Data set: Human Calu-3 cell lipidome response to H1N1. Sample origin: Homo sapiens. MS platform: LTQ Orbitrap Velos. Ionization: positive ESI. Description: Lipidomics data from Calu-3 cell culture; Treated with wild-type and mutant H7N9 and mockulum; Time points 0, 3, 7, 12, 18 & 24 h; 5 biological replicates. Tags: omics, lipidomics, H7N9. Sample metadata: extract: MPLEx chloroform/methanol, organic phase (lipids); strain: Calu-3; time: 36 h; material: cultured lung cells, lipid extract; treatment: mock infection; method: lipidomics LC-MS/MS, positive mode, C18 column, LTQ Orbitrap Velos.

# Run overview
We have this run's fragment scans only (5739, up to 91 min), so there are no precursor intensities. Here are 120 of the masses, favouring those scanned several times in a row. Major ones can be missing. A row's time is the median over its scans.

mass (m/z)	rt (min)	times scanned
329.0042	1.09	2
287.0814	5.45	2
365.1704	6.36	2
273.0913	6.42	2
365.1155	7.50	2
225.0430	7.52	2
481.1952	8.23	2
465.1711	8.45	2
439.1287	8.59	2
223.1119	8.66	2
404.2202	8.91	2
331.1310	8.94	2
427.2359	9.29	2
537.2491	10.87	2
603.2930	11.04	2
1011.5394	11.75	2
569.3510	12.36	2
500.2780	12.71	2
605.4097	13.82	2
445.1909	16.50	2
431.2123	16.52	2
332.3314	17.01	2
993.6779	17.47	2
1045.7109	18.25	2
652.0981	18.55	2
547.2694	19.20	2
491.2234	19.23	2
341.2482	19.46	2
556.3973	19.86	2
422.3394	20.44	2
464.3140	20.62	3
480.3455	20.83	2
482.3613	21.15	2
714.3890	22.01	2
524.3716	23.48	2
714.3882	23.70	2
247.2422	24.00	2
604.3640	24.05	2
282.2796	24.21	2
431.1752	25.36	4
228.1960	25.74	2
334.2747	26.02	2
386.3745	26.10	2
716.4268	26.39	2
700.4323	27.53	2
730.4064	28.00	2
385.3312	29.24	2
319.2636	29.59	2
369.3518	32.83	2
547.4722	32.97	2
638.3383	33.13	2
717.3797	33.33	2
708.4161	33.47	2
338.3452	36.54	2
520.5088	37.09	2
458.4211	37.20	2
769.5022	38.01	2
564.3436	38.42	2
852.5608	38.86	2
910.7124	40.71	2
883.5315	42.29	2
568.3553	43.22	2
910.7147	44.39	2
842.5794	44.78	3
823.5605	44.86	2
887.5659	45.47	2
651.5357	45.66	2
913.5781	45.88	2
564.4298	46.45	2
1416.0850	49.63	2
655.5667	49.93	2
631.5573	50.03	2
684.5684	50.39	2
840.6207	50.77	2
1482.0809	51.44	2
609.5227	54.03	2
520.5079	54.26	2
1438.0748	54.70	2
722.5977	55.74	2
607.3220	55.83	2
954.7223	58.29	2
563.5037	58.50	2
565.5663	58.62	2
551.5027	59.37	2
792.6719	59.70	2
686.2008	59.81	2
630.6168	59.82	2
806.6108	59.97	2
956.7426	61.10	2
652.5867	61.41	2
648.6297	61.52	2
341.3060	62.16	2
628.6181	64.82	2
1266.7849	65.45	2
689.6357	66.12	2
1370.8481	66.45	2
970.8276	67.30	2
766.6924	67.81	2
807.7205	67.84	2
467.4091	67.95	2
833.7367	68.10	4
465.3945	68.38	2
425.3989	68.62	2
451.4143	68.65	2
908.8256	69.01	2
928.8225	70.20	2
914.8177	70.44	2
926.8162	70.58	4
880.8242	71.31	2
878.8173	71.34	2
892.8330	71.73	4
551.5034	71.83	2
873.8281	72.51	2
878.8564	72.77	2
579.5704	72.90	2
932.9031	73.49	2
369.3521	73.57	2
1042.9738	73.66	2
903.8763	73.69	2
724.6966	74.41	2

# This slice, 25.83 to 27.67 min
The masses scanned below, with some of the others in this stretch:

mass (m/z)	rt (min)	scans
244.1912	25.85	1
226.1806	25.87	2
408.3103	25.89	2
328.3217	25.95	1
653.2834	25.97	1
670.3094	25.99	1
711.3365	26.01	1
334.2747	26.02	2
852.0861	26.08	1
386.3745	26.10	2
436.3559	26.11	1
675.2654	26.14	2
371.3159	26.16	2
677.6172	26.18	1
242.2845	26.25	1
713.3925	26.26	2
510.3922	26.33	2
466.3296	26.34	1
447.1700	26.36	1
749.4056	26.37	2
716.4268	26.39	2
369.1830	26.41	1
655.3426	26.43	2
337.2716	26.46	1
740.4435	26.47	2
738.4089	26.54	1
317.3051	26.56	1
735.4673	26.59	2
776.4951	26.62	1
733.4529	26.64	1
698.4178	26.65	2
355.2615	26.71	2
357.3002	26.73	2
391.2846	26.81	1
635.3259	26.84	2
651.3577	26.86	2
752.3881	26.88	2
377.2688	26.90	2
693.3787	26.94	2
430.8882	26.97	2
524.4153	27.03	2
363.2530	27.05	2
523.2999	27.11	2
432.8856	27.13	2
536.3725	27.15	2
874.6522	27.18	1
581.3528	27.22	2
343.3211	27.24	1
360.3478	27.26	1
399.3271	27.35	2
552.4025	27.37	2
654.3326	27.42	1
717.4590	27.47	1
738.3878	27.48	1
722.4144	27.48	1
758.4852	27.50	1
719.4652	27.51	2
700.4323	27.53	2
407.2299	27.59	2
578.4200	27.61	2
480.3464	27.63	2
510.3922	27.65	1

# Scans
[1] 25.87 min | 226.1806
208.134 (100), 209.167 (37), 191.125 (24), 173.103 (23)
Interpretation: Best ion formula, uncertain: C13H24NO2+. This scan alone may not settle the call. Much of the strong signal is not assigned to this ion.

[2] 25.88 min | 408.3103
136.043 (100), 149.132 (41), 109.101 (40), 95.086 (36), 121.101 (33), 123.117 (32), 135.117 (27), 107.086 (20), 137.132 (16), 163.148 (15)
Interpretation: Best ion formula, uncertain: C24H42NO4+. This scan alone may not settle the call. Confidence 0.72.
Annotated peaks:
- 95.086: C7H11+
- 107.086: C8H11+
- 109.101: C8H13+
- 121.101: C9H13+
- 123.117: C9H15+
- 135.117: C10H15+
- 137.132: C10H17+
- 149.132: C11H17+
- 163.148: C12H19+

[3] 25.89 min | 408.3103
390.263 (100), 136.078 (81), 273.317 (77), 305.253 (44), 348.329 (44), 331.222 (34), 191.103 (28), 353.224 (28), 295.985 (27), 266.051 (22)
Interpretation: Best ion formula, uncertain: C24H42NO4+. This scan alone may not settle the call.

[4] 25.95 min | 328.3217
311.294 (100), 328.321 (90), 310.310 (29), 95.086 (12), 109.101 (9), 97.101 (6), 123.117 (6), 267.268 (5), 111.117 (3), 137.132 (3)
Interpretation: [M+H]+ of C20H41NO2; probably NAE 18:0, CCCCCCCCCCCCCCCCCC(=O)NCCO or a near isomer. Confidence 0.70. Likely class: Organonitrogen compounds.
Annotated peaks:
- 95.086: C7H11+
- 97.101: C7H13+
- 109.101: C8H13+
- 123.117: C9H15+
- 267.268: C18H35O+
- 310.310: C20H40NO+
- 311.294: C20H39O2+
- 328.321: precursor

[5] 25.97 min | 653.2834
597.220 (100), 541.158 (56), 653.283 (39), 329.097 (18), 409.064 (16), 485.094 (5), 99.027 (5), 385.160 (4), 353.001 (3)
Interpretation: Ranked ion formulas (unconfirmed): C36H42N2NaO8+ 0.23. Neutral losses: C4H8 to 597.220.

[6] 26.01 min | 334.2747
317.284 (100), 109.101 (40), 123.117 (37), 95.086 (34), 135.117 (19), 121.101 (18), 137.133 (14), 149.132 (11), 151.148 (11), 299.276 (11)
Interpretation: Best ion formula, uncertain: C21H36NO2+. Confidence 0.76.
Annotated peaks:
- 95.086: C7H11+
- 109.101: C8H13+
- 121.101: C9H13+
- 123.117: C9H15+
- 135.117: C10H15+
- 137.133: C10H17+
- 149.132: C11H17+
- 151.148: C11H19+

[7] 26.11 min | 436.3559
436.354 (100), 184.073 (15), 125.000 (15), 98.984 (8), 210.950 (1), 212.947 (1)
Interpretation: C23H51NO4P+; most likely C23H50NO4P as [M+H]+. No structure assigned. Confidence 0.81.
Annotated peaks:
- 98.984: H4O4P+
- 125.000: C2H6O4P+
- 184.073: C5H15NO4P+
- 436.354: precursor
Possible structures (probability):
- 2-[hydroxy(octadecoxy)phosphoryl]oxyethyl-trimethylazanium, CCCCCCCCCCCCCCCCCCOP(=O)([O-])OCC[N+](C)(C)C as [M+H]+ (0.48)
- CCCCCCCCCCCCCCCCC(C)OP(=O)(O)OCC[N+](C)(C)C as [M+H]+ (0.05)
- something else (0.47)

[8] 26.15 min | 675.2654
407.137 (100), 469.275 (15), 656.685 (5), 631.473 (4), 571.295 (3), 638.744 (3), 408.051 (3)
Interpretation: Ranked ion formulas (unconfirmed): C29H48NaO14S+ 0.36.

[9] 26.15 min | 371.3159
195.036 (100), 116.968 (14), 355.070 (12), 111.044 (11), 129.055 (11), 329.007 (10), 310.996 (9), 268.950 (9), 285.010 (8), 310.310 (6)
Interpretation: Composition C22H43O4+; not identified further. Much of the strong signal is not assigned to this ion.

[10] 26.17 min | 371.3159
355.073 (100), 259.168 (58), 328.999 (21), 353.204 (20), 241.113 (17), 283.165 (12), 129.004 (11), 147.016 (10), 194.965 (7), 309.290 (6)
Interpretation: Composition C22H43O4+; not identified further. This scan alone may not settle the call. Much of the strong signal is not assigned to this ion.

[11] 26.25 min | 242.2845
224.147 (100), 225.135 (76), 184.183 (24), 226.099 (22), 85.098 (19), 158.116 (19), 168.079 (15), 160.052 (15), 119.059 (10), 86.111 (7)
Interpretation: Composition C16H36N+; not identified further.

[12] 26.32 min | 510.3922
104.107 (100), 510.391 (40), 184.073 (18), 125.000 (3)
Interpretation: Likely the lipid LPC O-18:0 (C26H56NO6P, [M+H]+). Confidence 0.75.
Annotated peaks:
- 104.107: C5H14NO+
- 184.073: C5H15NO4P+
- 510.391: precursor

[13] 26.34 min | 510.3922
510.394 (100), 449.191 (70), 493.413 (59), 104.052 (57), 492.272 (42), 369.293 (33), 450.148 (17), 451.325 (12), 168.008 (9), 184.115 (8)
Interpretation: Composition C26H57NO6P+; not identified further. This scan alone may not settle the call. Much of the strong signal is not assigned to this ion.

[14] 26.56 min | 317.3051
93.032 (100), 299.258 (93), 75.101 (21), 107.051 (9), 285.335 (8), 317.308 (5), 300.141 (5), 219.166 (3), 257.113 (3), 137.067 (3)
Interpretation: Composition C19H41O3+; not identified further. This scan alone may not settle the call. Much of the strong signal is not assigned to this ion.

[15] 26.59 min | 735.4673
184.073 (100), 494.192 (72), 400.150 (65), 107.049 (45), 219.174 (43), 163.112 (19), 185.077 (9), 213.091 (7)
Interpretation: Fragments with one fitting formula: 163.112 C11H15O+, 107.049 C7H7O+.

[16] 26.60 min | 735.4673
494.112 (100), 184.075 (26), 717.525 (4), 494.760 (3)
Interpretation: Best ion formula, uncertain: C39H68NaO11+. This ion alone may not settle the call. Much of the strong signal is not assigned to this ion.

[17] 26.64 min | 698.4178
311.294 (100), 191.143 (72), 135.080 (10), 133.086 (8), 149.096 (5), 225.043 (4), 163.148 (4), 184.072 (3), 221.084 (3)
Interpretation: Fragments with one fitting formula: 149.096 C10H13O+, 135.080 C9H11O+, 133.086 C6H13O3+.

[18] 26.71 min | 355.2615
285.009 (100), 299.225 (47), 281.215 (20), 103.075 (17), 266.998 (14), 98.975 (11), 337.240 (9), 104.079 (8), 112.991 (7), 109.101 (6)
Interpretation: Fragments with one fitting formula: 109.101 C8H13+, 103.075 C5H11O2+.

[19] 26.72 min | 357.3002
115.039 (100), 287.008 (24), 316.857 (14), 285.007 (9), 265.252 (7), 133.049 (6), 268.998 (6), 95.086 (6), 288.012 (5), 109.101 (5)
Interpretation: C21H41O4+; most likely C21H40O4 as [M+H]+. No structure assigned. This scan alone may not settle the call. Confidence 0.83.
Annotated peaks:
- 95.086: C7H11+
- 109.101: C8H13+
- 115.039: C5H7O3+
- 133.049: C5H9O4+
- 265.252: C18H33O+
Possible structures for C21H40O4 [M+H]+ (probability):
- 5-hexadecoxy-5-oxopentanoic acid, CCCCCCCCCCCCCCCCOC(=O)CCCC(=O)O (0.10)
- bis(2-ethylhexyl) pentanedioate, CCCCC(CC)COC(=O)CCCC(=O)OCC(CC)CCCC (0.06)
- something else (0.84)

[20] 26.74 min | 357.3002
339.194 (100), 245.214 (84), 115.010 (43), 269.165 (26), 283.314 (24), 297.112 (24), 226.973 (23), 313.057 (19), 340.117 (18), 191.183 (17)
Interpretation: Composition C21H41O4+; not identified further. This scan alone may not settle the call. Much of the strong signal is not assigned to this ion.

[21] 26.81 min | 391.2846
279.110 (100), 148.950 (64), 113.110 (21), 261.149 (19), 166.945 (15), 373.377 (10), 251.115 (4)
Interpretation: Best ion formula, uncertain: C24H39O4+. This scan alone may not settle the call. Much of the strong signal is not assigned to this ion.

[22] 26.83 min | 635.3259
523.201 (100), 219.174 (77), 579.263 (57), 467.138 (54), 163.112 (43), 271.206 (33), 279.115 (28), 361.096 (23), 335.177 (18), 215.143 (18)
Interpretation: Ranked ion formulas (unconfirmed): C34H53O7P2+ 0.23. Neutral losses: C4H8 to 579.263. Fragments with one fitting formula: 163.112 C11H15O+.

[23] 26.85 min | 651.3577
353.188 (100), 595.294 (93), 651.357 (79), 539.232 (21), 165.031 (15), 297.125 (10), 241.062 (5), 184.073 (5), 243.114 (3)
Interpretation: Ranked ion formulas (unconfirmed): C35H57O7P2+ 0.44; C29H56NaO14+ 0.10. Neutral losses: C4H8 to 595.294.

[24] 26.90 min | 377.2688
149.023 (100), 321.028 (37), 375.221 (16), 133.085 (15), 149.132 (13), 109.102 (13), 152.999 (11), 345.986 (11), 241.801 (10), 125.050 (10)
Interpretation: Best ion formula, uncertain: C23H37O4+. This scan alone may not settle the call. Confidence 0.83.
Annotated peaks:
- 109.102: C8H13+
- 149.023: C8H5O3+
- 149.132: C11H17+

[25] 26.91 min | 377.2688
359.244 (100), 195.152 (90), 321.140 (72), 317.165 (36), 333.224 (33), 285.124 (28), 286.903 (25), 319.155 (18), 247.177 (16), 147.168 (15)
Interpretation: Best ion formula, uncertain: C23H37O4+. This scan alone may not settle the call.

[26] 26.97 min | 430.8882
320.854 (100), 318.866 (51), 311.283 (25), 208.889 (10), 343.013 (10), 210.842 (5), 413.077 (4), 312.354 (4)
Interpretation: Reads as inorganic or metal-containing ion. This scan alone may not settle the call. Confidence 0.78.

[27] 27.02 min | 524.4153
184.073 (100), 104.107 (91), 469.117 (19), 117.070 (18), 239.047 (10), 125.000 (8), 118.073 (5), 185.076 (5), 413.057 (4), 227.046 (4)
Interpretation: Fragments with one fitting formula: 117.070 C9H9+, 104.107 C5H14NO+.

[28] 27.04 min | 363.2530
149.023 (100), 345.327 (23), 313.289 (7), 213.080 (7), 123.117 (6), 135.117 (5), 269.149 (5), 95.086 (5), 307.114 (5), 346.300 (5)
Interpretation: Best ion formula, uncertain: C22H35O4+. This scan alone may not settle the call. Confidence 0.74.
Annotated peaks:
- 95.086: C7H11+
- 123.117: C9H15+
- 135.117: C10H15+
- 149.023: C8H5O3+

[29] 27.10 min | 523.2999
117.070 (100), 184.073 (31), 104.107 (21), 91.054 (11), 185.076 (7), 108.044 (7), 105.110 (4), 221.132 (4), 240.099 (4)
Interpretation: Ranked ion formulas (unconfirmed): C25H44N2NaO8+ 0.45. Fragments with one fitting formula: 117.070 C9H9+, 108.044 C6H6NO+, 104.107 C5H14NO+, 91.054 C7H7+.

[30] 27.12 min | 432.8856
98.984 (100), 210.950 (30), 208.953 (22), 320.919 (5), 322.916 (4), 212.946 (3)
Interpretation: Reads as inorganic or metal-containing ion. Confidence 0.80.

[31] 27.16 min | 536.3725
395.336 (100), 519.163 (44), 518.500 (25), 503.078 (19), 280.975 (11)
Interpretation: Composition C27H55NO7P+; not identified further. This scan alone may not settle the call.

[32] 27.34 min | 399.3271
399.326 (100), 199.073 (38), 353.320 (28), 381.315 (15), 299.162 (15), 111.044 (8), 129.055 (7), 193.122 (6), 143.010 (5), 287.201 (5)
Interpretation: Best ion formula, uncertain: C27H43O2+. Confidence 0.76.
Annotated peaks:
- 111.044: C6H7O2+
- 193.122: C12H17O2+
- 287.201: C19H27O2+
- 353.320: C26H41+
- 381.315: C27H41O+
- 399.326: precursor

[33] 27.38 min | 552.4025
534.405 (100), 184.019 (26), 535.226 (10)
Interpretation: Composition C28H59NO7P+; not identified further. This scan alone may not settle the call. Much of the strong signal is not assigned to this ion.

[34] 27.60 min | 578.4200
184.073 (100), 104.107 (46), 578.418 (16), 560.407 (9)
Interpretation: Lipid: LPC 22:1 (C30H60NO7P, [M+H]+). Double-bond position and branching are not determined.
Annotated peaks:
- 104.107: C5H14NO+
- 184.073: C5H15NO4P+
- 560.407: C30H59NO6P+
- 578.418: precursor

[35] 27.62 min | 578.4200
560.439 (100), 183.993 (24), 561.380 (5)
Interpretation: Composition C30H61NO7P+; not identified further. This scan alone may not settle the call. Much of the strong signal is not assigned to this ion.

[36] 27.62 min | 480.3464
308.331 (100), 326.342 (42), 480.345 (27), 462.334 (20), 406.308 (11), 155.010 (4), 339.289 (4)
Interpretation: Likely the lipid LPE O-19:1 (C24H50NO6P, [M+H]+). Confidence 0.87.
Annotated peaks:
- 155.010: C3H8O5P+
- 308.331: C21H42N+
- 326.342: C21H44NO+
- 406.308: C21H45NO4P+
- 462.334: C24H49NO5P+
- 480.345: precursor

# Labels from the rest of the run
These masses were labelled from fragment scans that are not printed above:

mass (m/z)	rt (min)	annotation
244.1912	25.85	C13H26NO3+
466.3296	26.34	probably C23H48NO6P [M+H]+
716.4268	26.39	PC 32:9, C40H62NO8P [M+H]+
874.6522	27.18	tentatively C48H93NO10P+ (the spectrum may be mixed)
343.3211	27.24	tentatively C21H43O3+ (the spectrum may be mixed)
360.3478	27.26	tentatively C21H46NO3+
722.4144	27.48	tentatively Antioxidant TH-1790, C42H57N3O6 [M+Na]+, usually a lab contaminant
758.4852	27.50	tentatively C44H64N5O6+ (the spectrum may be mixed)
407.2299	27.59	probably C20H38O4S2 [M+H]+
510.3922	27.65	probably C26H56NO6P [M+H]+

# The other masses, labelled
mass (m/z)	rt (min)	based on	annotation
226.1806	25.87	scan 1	tentatively C13H24NO2+ (the spectrum may be mixed)
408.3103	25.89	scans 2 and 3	tentatively C24H42NO4+
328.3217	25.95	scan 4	likely NAE 18:0 or an isomer, C20H41NO2 [M+H]+
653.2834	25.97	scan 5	not assigned
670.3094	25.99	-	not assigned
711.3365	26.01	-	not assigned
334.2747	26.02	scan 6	tentatively C21H36NO2+
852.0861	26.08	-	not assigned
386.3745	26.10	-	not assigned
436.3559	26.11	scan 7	probably C23H50NO4P [M+H]+
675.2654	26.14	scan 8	not assigned
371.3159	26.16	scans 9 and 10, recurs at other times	probably C22H43O4+ (the spectrum may be mixed) (perhaps background, or a peak's tail)
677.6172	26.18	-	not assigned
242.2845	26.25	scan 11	probably C16H36N+
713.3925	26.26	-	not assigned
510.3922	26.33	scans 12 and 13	likely LPC O-18:0, C26H56NO6P [M+H]+
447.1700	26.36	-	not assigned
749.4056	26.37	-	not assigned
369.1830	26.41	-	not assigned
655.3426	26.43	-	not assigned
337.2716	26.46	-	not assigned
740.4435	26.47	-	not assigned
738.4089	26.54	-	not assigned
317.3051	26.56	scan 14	probably C19H41O3+ (the spectrum may be mixed)
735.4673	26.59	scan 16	tentatively C39H68NaO11+ (the spectrum may be mixed)
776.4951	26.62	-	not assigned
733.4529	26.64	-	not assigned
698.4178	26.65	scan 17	not assigned
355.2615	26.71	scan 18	not assigned
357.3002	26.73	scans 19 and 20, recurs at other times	probably C21H40O4 [M+H]+ (perhaps background, or a peak's tail)
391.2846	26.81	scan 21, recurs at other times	tentatively C24H39O4+ (the spectrum may be mixed) (perhaps background, or a peak's tail)
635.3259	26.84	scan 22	not assigned
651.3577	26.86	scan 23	not assigned
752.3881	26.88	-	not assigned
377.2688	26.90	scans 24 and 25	tentatively C23H37O4+
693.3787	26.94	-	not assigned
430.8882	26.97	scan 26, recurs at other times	probably an inorganic or metal-containing ion (perhaps background, or a peak's tail)
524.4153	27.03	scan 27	not assigned
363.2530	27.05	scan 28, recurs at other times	tentatively C22H35O4+ (perhaps background, or a peak's tail)
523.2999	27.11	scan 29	not assigned
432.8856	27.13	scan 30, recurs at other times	probably an inorganic or metal-containing ion (perhaps background, or a peak's tail)
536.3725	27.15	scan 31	probably C27H55NO7P+
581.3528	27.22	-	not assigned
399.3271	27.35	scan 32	tentatively C27H43O2+
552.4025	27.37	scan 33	probably C28H59NO7P+ (the spectrum may be mixed)
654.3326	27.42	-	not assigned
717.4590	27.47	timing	probably [M+NH4]+ of the molecule that gives 722.4144 (tentatively Antioxidant TH-1790), usually a lab contaminant
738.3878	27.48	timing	probably [M+K]+ of the molecule that gives 722.4144 (tentatively Antioxidant TH-1790), usually a lab contaminant
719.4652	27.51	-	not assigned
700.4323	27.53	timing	probably [M+H]+ of the molecule that gives 722.4144 (tentatively Antioxidant TH-1790), usually a lab contaminant
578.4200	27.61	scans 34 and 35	LPC 22:1, C30H60NO7P [M+H]+
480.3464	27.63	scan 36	likely LPE O-19:1, C24H50NO6P [M+H]+

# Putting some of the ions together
- At 27.48 min, 4 masses probably come from one molecule, tentatively Antioxidant TH-1790 (C42H57N3O6), usually a lab contaminant: 722.4144 [M+Na]+, 700.4323 [M+H]+, 717.4590 [M+NH4]+ and 738.3878 [M+K]+.